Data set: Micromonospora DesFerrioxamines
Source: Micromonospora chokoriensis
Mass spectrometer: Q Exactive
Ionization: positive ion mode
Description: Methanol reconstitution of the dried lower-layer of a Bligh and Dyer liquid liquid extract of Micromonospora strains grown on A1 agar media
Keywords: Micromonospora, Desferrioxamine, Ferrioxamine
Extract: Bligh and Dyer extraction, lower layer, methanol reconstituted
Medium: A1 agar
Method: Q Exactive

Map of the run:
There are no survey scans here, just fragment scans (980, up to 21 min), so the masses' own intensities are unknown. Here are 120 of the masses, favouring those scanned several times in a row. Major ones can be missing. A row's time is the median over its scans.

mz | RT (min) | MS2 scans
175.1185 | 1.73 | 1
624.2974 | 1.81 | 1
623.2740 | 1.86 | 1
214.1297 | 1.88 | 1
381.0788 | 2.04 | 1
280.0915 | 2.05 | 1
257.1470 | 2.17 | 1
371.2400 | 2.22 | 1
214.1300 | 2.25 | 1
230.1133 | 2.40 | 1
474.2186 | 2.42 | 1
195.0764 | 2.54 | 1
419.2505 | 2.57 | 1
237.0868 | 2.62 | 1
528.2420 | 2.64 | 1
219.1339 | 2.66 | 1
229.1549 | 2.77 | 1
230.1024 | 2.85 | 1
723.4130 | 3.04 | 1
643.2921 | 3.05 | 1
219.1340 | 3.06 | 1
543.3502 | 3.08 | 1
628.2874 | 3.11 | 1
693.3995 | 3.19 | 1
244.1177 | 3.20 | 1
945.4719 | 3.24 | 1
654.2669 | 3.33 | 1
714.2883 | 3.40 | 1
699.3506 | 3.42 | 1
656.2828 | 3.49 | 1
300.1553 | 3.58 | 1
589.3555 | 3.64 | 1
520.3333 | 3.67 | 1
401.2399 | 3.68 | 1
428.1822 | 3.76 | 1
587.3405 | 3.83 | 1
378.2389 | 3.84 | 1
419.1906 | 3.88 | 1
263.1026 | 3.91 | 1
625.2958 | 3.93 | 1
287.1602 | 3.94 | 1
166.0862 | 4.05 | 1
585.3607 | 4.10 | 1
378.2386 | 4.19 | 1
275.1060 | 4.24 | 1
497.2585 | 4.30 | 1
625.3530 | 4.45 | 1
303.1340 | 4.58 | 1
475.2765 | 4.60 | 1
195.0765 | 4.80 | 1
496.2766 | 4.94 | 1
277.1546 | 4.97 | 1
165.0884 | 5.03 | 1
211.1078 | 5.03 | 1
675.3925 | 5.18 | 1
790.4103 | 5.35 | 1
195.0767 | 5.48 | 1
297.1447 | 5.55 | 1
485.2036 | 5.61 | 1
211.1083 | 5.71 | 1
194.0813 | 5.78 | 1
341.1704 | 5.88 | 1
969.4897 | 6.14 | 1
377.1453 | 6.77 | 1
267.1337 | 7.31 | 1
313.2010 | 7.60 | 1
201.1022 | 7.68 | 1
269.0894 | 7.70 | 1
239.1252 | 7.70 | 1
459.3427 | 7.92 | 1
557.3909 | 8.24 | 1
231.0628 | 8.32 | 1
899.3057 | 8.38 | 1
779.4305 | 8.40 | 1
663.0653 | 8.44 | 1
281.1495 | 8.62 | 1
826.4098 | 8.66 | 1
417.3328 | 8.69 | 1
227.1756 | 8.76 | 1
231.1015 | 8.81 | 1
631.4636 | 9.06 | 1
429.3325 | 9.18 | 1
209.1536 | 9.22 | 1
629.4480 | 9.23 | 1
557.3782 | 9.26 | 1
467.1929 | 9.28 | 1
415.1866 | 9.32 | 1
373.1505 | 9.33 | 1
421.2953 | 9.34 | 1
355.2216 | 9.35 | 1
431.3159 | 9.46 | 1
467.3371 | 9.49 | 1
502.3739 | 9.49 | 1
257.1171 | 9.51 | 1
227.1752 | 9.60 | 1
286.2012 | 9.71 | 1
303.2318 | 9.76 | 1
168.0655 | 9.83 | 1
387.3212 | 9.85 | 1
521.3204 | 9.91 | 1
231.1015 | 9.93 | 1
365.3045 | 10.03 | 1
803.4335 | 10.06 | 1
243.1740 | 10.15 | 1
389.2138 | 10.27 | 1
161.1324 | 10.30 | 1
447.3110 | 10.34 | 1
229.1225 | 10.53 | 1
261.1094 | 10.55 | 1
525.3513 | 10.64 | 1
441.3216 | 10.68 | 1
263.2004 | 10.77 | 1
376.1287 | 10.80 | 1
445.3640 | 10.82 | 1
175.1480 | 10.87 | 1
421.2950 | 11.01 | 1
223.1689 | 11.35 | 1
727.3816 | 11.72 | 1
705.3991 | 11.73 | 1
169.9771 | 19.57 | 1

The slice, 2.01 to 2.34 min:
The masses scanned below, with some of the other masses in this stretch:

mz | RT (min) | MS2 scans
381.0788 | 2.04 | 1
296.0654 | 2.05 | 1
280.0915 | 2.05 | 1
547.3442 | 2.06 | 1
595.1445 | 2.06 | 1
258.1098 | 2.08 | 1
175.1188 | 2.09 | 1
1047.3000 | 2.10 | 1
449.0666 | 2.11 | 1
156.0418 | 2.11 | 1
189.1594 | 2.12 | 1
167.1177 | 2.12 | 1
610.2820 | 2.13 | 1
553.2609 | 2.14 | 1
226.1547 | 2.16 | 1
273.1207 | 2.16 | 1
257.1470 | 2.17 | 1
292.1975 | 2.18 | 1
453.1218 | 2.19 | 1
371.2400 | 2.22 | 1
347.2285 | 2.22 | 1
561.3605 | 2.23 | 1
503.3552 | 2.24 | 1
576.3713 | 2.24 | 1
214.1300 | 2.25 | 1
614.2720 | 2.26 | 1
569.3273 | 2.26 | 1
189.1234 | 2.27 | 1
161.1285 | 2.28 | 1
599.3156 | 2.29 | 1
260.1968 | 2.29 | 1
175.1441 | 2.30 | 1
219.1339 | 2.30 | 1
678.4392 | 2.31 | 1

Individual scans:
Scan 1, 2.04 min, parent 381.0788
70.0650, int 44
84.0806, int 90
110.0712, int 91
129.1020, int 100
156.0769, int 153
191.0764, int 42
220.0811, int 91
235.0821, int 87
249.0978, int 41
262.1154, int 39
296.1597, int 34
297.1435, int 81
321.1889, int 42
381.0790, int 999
Small ions: 156.0769 C6H10N3O2+, 129.1020 C6H13N2O+, 110.0712 C5H8N3+, 84.0806 C5H10N+, 70.0650 C4H8N+.

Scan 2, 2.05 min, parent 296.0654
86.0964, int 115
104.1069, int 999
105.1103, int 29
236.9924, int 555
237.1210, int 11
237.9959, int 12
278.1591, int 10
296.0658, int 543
[M+K]+ of C8H20NO6P: Glycero-3-phosphocholine, C[N+](C)(C)CCOP(=O)([O-])OCC(O)CO. Confidence 0.95.
Peak formulas, by exact mass:
  m/z 86.0964 C5H12N+
  m/z 104.1069 C5H14NO+ choline
  m/z 236.9924 C5H11KO6P+ loss of C3H9N
  m/z 296.0658 C8H20KNO6P+ precursor
Candidates for C8H20NO6P [M+K]+, with the chance of each:
  Glycero-3-phosphocholine, C[N+](C)(C)CCOP(=O)([O-])OCC(O)CO: 95%
  other: 5%

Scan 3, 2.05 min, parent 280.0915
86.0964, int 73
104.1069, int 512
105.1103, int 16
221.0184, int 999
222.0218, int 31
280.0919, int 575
Appears at about the same time as scan 2, and together they fit one molecule, C8H20NO6P, as [M+K]+ there and [M+Na]+ here. [M+Na]+ of C8H20NO6P: Glycero-3-phosphocholine, C[N+](C)(C)CCOP(=O)([O-])OCC(O)CO, or an isomer much like it. Confidence 0.99.
Peak formulas, by exact mass:
  m/z 86.0964 C5H12N+
  m/z 104.1069 C5H14NO+
  m/z 221.0184 C5H11NaO6P+ loss of C3H9N
  m/z 280.0919 C8H20NNaO6P+ precursor
Candidates for C8H20NO6P [M+Na]+, with the chance of each:
  Glycero-3-phosphocholine, C[N+](C)(C)CCOP(=O)([O-])OCC(O)CO: 49%
  other: 51%

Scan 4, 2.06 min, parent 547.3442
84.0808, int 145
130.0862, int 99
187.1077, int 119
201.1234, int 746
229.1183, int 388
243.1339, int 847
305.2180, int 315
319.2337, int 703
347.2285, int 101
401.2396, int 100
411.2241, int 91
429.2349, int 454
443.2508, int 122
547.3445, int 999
[M+H]+ of C24H46N6O8; a weak lead is CC(=O)N(O)CCCCCNC(=O)CCC(=O)N(O)CCCCCNC(=O)CCC(=O)N(O)CCCCN or something close to it. Confidence 0.52. Likely class: Fatty Acyls.
Peak formulas, by exact mass:
  m/z 84.0808 C5H10N+
  m/z 130.0862 C6H12NO2+
  m/z 187.1077 C8H15N2O3+
  m/z 201.1234 C9H17N2O3+
  m/z 229.1183 C10H17N2O4+
  m/z 243.1339 C11H19N2O4+
  m/z 305.2180 C13H29N4O4+
  m/z 319.2337 C14H31N4O4+
  m/z 347.2285 C15H31N4O5+
  m/z 401.2396 C18H33N4O6+
  m/z 411.2241 C21H33NO7+•
  m/z 429.2349 C19H33N4O7+
  m/z 443.2508 C20H35N4O7+
  m/z 547.3445 C24H47N6O8+ precursor
Candidates for C24H46N6O8 [M+H]+, with the chance of each:
  CC(=O)N(O)CCCCCNC(=O)CCC(=O)N(O)CCCCCNC(=O)CCC(=O)N(O)CCCCN: 29%
  other: 71%

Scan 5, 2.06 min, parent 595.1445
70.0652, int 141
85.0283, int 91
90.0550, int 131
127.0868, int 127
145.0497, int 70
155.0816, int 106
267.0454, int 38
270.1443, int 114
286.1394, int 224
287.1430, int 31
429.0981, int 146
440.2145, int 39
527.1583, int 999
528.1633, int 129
Small ions: 155.0816 C7H11N2O2+, 145.0497 C6H9O4+, 127.0868 C6H11N2O+, 90.0550 C3H8NO2+, 85.0283 C4H5O2+, 70.0652 C4H8N+.

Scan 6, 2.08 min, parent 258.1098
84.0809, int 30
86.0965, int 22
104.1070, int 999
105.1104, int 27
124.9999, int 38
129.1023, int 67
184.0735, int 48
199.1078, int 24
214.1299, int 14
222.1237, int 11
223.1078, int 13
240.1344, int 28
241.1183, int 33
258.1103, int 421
Elutes with scan 2, and together they fit one molecule, C8H20NO6P, as [M+K]+ there and [M+H]+ here. Going by this scan only: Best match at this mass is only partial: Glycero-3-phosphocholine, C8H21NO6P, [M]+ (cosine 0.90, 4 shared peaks). Candidate ion formulas, none certain: C8H21NO6P+, score 0.35. Small ions: 129.1023 C6H13N2O+, 104.1070 C5H14NO+.

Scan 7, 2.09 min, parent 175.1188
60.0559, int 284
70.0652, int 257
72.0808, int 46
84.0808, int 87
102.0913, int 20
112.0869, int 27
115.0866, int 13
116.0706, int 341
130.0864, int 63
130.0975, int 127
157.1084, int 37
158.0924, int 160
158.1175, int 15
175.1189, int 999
Level 2: Arginine | C6H14N4O2 | [M+H]+ | N=C(N)NCCCC(N)C(=O)O.
Peak formulas, by exact mass:
  m/z 70.0652 C4H8N+
  m/z 72.0808 C4H10N+
  m/z 112.0869 C5H10N3+ loss of CH5NO2
  m/z 115.0866 C5H11N2O+ loss of CH4N2O
  m/z 116.0706 C5H10NO2+ loss of CH5N3
  m/z 130.0975 C5H12N3O+ loss of CH3NO
  m/z 157.1084 C6H13N4O+ loss of H2O
  m/z 158.0924 C6H12N3O2+ loss of NH3
  m/z 175.1189 C6H15N4O2+ precursor

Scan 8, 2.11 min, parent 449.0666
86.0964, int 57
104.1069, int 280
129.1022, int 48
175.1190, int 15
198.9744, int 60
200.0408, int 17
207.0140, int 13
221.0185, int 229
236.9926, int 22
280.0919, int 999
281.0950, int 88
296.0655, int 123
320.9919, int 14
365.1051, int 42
Small ions: 104.1069 C5H14NO+, 86.0964 C5H12N+.

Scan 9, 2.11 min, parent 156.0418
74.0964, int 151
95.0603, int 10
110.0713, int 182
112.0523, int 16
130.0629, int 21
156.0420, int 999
Unassigned.

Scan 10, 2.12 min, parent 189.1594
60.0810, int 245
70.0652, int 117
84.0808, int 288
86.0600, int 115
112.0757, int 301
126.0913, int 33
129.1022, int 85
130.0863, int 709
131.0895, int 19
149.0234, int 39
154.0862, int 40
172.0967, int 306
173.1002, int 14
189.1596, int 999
Ion formula C9H21N2O2+; adduct and structure open. Confidence 1.00.
Peak formulas, by exact mass:
  m/z 60.0810 C3H10N+
  m/z 70.0652 C4H8N+
  m/z 84.0808 C5H10N+
  m/z 86.0600 C4H8NO+
  m/z 112.0757 C6H10NO+
  m/z 126.0913 C7H12NO+
  m/z 129.1022 C6H13N2O+ loss of C3H8O
  m/z 130.0863 C6H12NO2+ loss of C3H9N
  m/z 189.1596 C9H21N2O2+ precursor
Candidates for C9H20N2O2 [M]+, with the chance of each:
  Nepsilon,nepsilon,nepsilon-trimethyllysine, C[N+](C)(C)CCCCC(N)C(=O)[O-]: 10%
  other: 90%

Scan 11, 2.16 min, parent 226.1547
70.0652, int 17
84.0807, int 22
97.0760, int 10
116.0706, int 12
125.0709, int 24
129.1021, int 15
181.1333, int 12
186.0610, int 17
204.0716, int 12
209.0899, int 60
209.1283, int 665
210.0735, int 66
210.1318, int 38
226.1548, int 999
C11H20N3O2+; most likely C11H19N3O2 as [M+H]+. No structure assigned. Confidence 0.95.
Peak formulas, by exact mass:
  m/z 209.1283 C11H17N2O2+ loss of NH3
  m/z 226.1548 C11H20N3O2+ precursor
Candidates for C11H19N3O2 [M+H]+, with the chance of each:
  NCCCCC1NC(=O)C2CCCN2C1=O: 40%
  other: 60%

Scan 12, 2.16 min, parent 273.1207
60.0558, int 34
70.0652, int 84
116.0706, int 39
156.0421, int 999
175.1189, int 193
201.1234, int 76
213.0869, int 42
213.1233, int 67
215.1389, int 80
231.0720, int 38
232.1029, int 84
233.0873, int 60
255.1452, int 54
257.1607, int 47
Best ion formula, uncertain: C13H18N2NaO3+. Confidence 0.86.
Peak formulas, by exact mass:
  m/z 70.0652 C4H8N+
  m/z 156.0421 C8H7NNaO+
  m/z 201.1234 C9H17N2O3+ loss of C4HNa
  m/z 213.1233 C10H17N2O3+ loss of C3HNa

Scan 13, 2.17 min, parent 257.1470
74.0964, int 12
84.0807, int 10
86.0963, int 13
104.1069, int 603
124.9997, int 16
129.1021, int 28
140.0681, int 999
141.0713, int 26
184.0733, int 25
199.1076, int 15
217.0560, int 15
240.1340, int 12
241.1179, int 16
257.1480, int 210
Ion formula C10H22N2NaO4+; adduct and structure open. Confidence 0.93.
Peak formulas, by exact mass:
  m/z 104.1069 C5H14NO+
  m/z 140.0681 C5H11NNaO2+
  m/z 257.1480 C10H22N2NaO4+ precursor

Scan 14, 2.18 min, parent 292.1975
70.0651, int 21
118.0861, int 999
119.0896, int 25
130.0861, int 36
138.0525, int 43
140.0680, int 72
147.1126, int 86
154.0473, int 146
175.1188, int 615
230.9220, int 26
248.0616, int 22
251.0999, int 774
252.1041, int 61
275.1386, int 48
Small ions: 147.1126 C6H15N2O2+, 118.0861 C5H12NO2+.

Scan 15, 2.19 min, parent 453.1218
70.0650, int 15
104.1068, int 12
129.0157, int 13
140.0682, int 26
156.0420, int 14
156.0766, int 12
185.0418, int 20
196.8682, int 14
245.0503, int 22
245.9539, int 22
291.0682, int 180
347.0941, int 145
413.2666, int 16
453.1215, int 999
C15H26NaO14+; most likely C15H26O14 as [M+Na]+. No structure assigned. Confidence 0.96.
Peak formulas, by exact mass:
  m/z 129.0157 C3H6NaO4+
  m/z 185.0418 C6H10NaO5+
  m/z 245.0503 C6H13O10+
  m/z 291.0682 C9H16NaO9+
  m/z 347.0941 C12H20NaO10+
  m/z 453.1215 C15H26NaO14+ precursor
Candidates for C15H26O14 [M+Na]+, with the chance of each:
  A-Mannopyranosyl-(1->2)-a-glucopyran, O=C(O)C(CO)OC1OC(CO)C(O)C(O)C1OC1OC(CO)C(O)C(O)C1O: 5%
  2-O-[alpha-glucosyl-(1->6)-glucosyl]-glyceric acid, O=C(O)C(CO)OC1OC(COC2OC(CO)C(O)C(O)C2O)C(O)C(O)C1O: 5%
  other: 90%

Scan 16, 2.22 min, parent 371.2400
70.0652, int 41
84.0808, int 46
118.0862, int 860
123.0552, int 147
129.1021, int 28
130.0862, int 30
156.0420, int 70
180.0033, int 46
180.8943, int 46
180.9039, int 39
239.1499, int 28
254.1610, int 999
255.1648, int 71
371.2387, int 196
Candidate ion formulas, none certain: C16H31N6O4+, score 0.19. Small ions: 123.0552 C6H7N2O+, 118.0862 C5H12NO2+.

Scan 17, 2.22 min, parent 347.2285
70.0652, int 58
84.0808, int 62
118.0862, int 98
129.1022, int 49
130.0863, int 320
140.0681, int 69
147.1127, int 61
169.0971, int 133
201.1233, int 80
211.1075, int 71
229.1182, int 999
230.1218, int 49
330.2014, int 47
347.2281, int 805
C15H31N4O5+ fits the precursor's mass; [M+H]+ of C15H30N4O5. Structure not assigned.
Peak formulas, by exact mass:
  m/z 70.0652 C4H8N+
  m/z 84.0808 C5H10N+
  m/z 118.0862 C5H12NO2+
  m/z 129.1022 C6H13N2O+
  m/z 130.0863 C6H12NO2+
  m/z 147.1127 C6H15N2O2+
  m/z 169.0971 C8H13N2O2+
  m/z 201.1233 C9H17N2O3+
  m/z 229.1182 C10H17N2O4+
  m/z 330.2014 C15H28N3O5+ loss of NH3
  m/z 347.2281 C15H31N4O5+ precursor

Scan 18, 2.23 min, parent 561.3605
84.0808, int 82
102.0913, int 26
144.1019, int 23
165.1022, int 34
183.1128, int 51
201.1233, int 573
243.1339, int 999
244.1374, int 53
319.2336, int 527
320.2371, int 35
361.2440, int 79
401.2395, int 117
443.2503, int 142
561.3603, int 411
Putatively deferoxamine (C25H48N6O8, [M+H]+): CC(=O)N(O)CCCCCNC(=O)CCC(=O)N(O)CCCCCNC(=O)CCC(=O)N(O)CCCCCN.
Peak formulas, by exact mass:
  m/z 84.0808 C5H10N+
  m/z 102.0913 C5H12NO+
  m/z 144.1019 C7H14NO2+
  m/z 165.1022 C9H13N2O+
  m/z 183.1128 C9H15N2O2+
  m/z 201.1233 C9H17N2O3+
  m/z 243.1339 C11H19N2O4+
  m/z 319.2336 C14H31N4O4+
  m/z 361.2440 C16H33N4O5+
  m/z 401.2395 C18H33N4O6+
  m/z 443.2503 C20H35N4O7+
  m/z 561.3603 C25H49N6O8+ precursor

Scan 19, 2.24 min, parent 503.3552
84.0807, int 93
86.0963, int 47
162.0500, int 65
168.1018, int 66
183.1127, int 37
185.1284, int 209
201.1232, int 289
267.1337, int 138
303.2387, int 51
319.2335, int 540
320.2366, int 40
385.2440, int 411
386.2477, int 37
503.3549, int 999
C23H47N6O6+; most likely C23H46N6O6 as [M+H]+. No structure assigned. Confidence 0.98.
Peak formulas, by exact mass:
  m/z 84.0807 C5H10N+
  m/z 86.0963 C5H12N+
  m/z 162.0500 C4H8N3O4+
  m/z 168.1018 C9H14NO2+
  m/z 183.1127 C9H15N2O2+
  m/z 185.1284 C9H17N2O2+
  m/z 201.1232 C9H17N2O3+
  m/z 267.1337 C13H19N2O4+
  m/z 303.2387 C14H31N4O3+
  m/z 319.2335 C14H31N4O4+
  m/z 385.2440 C18H33N4O5+
  m/z 503.3549 C23H47N6O6+ precursor
Candidates for C23H46N6O6 [M+H]+, with the chance of each:
  NCCCCCN(O)C(=O)CCC(=O)NCCCCCNC(=O)CCC(=O)N(O)CCCCCN: 13%
  NCCCCCNC(=O)CCC(=O)N(O)CCCCCNC(=O)CCC(=O)N(O)CCCCCN (in silico): 10%
  other: 77%

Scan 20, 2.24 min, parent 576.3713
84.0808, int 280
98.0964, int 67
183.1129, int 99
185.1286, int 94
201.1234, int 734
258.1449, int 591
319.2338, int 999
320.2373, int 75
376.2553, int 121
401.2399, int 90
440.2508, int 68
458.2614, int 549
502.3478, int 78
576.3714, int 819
C25H50N7O8+; most likely C25H49N7O8 as [M+H]+. No structure assigned. Confidence 0.99.
Peak formulas, by exact mass:
  m/z 84.0808 C5H10N+
  m/z 98.0964 C6H12N+
  m/z 183.1129 C9H15N2O2+
  m/z 185.1286 C9H17N2O2+
  m/z 201.1234 C9H17N2O3+
  m/z 258.1449 C11H20N3O4+
  m/z 319.2338 C14H31N4O4+
  m/z 376.2553 C16H34N5O5+
  m/z 401.2399 C18H33N4O6+
  m/z 458.2614 C20H36N5O7+
  m/z 576.3714 C25H50N7O8+ precursor
Candidates for C25H49N7O8 [M+H]+, with the chance of each:
  NCCCCCN(O)C(=O)CCC(=O)NCCCCCN(O)C(=O)CCC(=O)NCCCCCN(O)C(=O)CN (in silico): 19%
  CC(=O)NN(O)CCCCCNC(=O)CCC(=O)N(O)CCCCCNC(=O)CCC(=O)N(O)CCCCCN: 12%
  CC(=O)N(O)CCCCCNC(=O)CCC(=O)N(O)CCCCCN(N)C(=O)CCC(=O)N(O)CCCCCN: 4%
  other: 65%

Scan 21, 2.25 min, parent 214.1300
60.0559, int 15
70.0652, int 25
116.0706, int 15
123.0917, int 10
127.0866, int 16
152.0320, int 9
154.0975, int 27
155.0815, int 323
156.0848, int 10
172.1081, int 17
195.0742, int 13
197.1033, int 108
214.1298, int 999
C8H16N5O2+; most likely C8H15N5O2 as [M+H]+. No structure assigned. Confidence 0.99.
Peak formulas, by exact mass:
  m/z 70.0652 C4H8N+
  m/z 116.0706 C5H10NO2+ loss of C3H6N4
  m/z 127.0866 C6H11N2O+ loss of C2H5N3O
  m/z 154.0975 C7H12N3O+ loss of CH4N2O
  m/z 155.0815 C7H11N2O2+ loss of CH5N3
  m/z 172.1081 C7H14N3O2+ loss of CH2N2
  m/z 197.1033 C8H13N4O2+ loss of NH3
  m/z 214.1298 C8H16N5O2+ precursor
Candidates for C8H15N5O2 [M+H]+, with the chance of each:
  2-[3-[(2S)-3,6-dioxopiperazin-2-yl]propyl]guanidine, NC(N)=NCCCC1NC(=O)CNC1=O: 43%
  CC1(C)C(=O)NC(=O)N1CCN=C(N)N: 3%
  CN1C(=O)CNC(=O)C1CCN=C(N)N (in silico): 3%
  other: 51%

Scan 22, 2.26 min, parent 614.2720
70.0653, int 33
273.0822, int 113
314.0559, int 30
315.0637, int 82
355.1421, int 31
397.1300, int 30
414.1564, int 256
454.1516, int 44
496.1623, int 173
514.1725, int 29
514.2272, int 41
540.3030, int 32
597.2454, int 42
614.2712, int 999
Ion C30H38F2N7O3S+; neutral C30H37F2N7O3S, RDBE 15; structure open.
Peak formulas, by exact mass:
  m/z 70.0653 C4H8N+
  m/z 397.1300 C21H19F2N4S+
  m/z 454.1516 C23H22F2N5OS+
  m/z 514.1725 C25H26F2N5O3S+
  m/z 540.3030 C29H38F2N6O2+•
  m/z 597.2454 C30H35F2N6O3S+ loss of NH3
  m/z 614.2712 C30H38F2N7O3S+ precursor

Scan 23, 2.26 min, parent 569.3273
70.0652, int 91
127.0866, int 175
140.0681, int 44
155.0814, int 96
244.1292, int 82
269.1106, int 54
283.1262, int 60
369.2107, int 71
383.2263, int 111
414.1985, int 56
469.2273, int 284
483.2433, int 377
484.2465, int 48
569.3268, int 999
Candidate ion formulas, none certain: C24H46N6NaO8+, score 0.26. Small ions: 155.0814 C7H11N2O2+, 127.0866 C6H11N2O+, 70.0652 C4H8N+.

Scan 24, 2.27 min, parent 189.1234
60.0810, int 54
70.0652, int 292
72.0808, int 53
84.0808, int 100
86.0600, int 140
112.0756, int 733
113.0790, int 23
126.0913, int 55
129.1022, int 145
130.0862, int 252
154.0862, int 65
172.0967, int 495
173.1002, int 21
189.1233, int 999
C8H17N2O3+; most likely C8H16N2O3 as [M+H]+. No structure assigned. Confidence 0.93.
Peak formulas, by exact mass:
  m/z 60.0810 C3H10N+
  m/z 70.0652 C4H8N+
  m/z 72.0808 C4H10N+
  m/z 84.0808 C5H10N+
  m/z 86.0600 C4H8NO+
  m/z 112.0756 C6H10NO+ loss of C2H7NO2
  m/z 126.0913 C7H12NO+ loss of CH5NO2
  m/z 129.1022 C6H13N2O+ loss of C2H4O2
  m/z 130.0862 C6H12NO2+ loss of C2H5NO
  m/z 154.0862 C8H12NO2+ loss of H2O + NH3
  m/z 172.0967 C8H14NO3+ loss of NH3
  m/z 189.1233 C8H17N2O3+ precursor
Candidates for C8H16N2O3 [M+H]+, with the chance of each:
  CC(=O)NCCCC(N)CC(=O)O: 30%
  N-alpha-acetyllysine, CC(=O)NC(CCCCN)C(=O)O: 11%
  other: 59%

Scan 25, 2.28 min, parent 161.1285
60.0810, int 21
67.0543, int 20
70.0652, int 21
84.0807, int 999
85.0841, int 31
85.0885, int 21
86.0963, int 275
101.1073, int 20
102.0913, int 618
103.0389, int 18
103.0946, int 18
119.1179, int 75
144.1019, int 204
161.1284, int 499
Ion formula C7H17N2O2+; adduct and structure open. Confidence 1.00.
Peak formulas, by exact mass:
  m/z 84.0807 C5H10N+ loss of C2H7NO2
  m/z 86.0963 C5H12N+ loss of C2H5NO2
  m/z 102.0913 C5H12NO+ loss of C2H5NO
  m/z 119.1179 C5H15N2O+ loss of C2H2O
  m/z 144.1019 C7H14NO2+ loss of NH3
  m/z 161.1284 C7H17N2O2+ precursor

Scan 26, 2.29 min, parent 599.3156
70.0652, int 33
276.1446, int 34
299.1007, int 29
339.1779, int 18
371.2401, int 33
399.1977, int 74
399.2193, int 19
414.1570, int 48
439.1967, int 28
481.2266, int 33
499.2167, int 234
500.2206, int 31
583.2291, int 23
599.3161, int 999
Tentatively deferoxamine, CC(=O)N(O)CCCCCNC(=O)CCC(=O)N(O)CCCCCNC(=O)CCC(=O)N(O)CCCCCN (C25H48N6O8, [M+K]+). This ion alone may not settle the call. Confidence 0.62.
Peak formulas, by exact mass:
  m/z 70.0652 C4H8N+
  m/z 339.1779 C14H23N6O4+
  m/z 371.2401 C16H31N6O4+
  m/z 399.1977 C16H27N6O6+
  m/z 399.2193 C13H31N6O8+
  m/z 439.1967 C20H34KNO7+•
  m/z 499.2167 C20H36KN4O8+
  m/z 599.3161 C25H48KN6O8+ precursor

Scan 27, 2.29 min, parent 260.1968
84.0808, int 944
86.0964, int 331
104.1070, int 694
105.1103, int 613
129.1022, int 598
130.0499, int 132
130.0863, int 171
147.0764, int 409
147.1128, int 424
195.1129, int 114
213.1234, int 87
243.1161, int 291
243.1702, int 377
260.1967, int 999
Ion formula C12H26N3O3+; adduct and structure open. This ion alone may not settle the call. Confidence 0.90.
Peak formulas, by exact mass:
  m/z 84.0808 C5H10N+
  m/z 86.0964 C5H12N+
  m/z 104.1070 C5H14NO+
  m/z 129.1022 C6H13N2O+
  m/z 130.0499 C5H8NO3+
  m/z 130.0863 C6H12NO2+
  m/z 147.0764 C5H11N2O3+
  m/z 147.1128 C6H15N2O2+
  m/z 243.1702 C12H23N2O3+ loss of NH3
  m/z 260.1967 C12H26N3O3+ precursor

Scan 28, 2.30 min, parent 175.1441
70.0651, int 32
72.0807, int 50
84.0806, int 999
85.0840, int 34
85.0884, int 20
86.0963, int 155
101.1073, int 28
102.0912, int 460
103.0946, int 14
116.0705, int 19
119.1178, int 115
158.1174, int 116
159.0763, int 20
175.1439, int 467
C8H19N2O2+; most likely C8H18N2O2 as [M+H]+. No structure assigned. Confidence 0.87. Likely class: Carboxylic acids and derivatives.
Peak formulas, by exact mass:
  m/z 72.0807 C4H10N+
  m/z 84.0806 C5H10N+ loss of C3H9NO2
  m/z 86.0963 C5H12N+ loss of C3H7NO2
  m/z 102.0912 C5H12NO+ loss of C3H7NO
  m/z 119.1178 C5H15N2O+ loss of C3H4O
  m/z 158.1174 C8H16NO2+ loss of NH3
  m/z 175.1439 C8H19N2O2+ precursor
Candidates for C8H18N2O2 [M+H]+, with the chance of each:
  N-(5-aminopentyl)-N-hydroxypropanamide, CCC(=O)N(O)CCCCCN (in silico): 15%
  other: 85%

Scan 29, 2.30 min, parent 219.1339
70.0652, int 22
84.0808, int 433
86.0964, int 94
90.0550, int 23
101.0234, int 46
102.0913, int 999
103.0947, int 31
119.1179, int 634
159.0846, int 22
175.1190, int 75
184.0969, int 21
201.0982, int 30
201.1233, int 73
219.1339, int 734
Ion formula C9H19N2O4+; adduct and structure open. Confidence 1.00. Likely class: Fatty Acyls.
Peak formulas, by exact mass:
  m/z 84.0808 C5H10N+
  m/z 86.0964 C5H12N+
  m/z 101.0234 C4H5O3+
  m/z 102.0913 C5H12NO+
  m/z 119.1179 C5H15N2O+
  m/z 201.1233 C9H17N2O3+ loss of H2O
  m/z 219.1339 C9H19N2O4+ precursor

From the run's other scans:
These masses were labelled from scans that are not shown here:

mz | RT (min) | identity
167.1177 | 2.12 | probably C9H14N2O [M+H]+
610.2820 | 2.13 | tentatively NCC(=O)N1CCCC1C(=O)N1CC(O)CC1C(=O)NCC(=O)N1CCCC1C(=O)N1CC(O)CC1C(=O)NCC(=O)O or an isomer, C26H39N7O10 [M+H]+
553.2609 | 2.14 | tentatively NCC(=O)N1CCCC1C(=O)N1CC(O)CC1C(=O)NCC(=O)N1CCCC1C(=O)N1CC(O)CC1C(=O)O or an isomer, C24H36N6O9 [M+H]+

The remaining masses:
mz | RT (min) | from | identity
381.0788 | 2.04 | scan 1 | unlabelled
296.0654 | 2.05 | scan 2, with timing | probably [M+K]+ of the molecule that gives 280.0915 (Glycero-3-phosphocholine or an isomer)
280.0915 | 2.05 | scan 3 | Glycero-3-phosphocholine or an isomer, C8H20NO6P [M+Na]+
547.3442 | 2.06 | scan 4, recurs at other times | tentatively CC(=O)N(O)CCCCCNC(=O)CCC(=O)N(O)CCCCCNC(=O)CCC(=O)N(O)CCCCN or an isomer, C24H46N6O8 [M+H]+ (perhaps background, or a peak's tail)
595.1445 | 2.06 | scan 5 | unlabelled
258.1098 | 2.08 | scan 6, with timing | probably [M+H]+ of the molecule that gives 280.0915 (Glycero-3-phosphocholine or an isomer)
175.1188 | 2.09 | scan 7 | putatively Arginine, C6H14N4O2 [M+H]+
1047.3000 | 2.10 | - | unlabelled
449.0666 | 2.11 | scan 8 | unlabelled
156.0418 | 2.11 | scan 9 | unlabelled
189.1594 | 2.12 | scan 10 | C9H21N2O2+
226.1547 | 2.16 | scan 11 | probably C11H19N3O2 [M+H]+
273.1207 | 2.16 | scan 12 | tentatively C13H18N2NaO3+
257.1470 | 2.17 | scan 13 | C10H22N2NaO4+
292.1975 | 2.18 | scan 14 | unlabelled
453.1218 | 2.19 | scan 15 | probably C15H26O14 [M+Na]+
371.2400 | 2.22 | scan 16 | unlabelled
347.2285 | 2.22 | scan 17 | probably C15H30N4O5 [M+H]+
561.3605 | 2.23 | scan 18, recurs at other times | putatively deferoxamine, C25H48N6O8 [M+H]+ (perhaps background, or a peak's tail)
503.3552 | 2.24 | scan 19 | probably C23H46N6O6 [M+H]+
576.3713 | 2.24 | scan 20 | probably C25H49N7O8 [M+H]+
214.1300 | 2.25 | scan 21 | probably C8H15N5O2 [M+H]+
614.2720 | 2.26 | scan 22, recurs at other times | C30H38F2N7O3S+ (perhaps background, or a peak's tail)
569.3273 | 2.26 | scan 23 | unlabelled
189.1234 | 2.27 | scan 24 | probably C8H16N2O3 [M+H]+
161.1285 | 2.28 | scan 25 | C7H17N2O2+
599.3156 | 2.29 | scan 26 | tentatively deferoxamine, C25H48N6O8 [M+K]+
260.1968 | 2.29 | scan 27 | probably C12H26N3O3+
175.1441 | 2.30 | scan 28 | probably C8H18N2O2 [M+H]+
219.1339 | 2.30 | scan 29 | C9H19N2O4+
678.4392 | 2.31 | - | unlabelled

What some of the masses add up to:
- At 2.05 min, 3 masses probably come from one molecule, Glycero-3-phosphocholine or an isomer (C8H20NO6P): 280.0915 [M+Na]+, 258.1098 [M+H]+ and 296.0654 [M+K]+.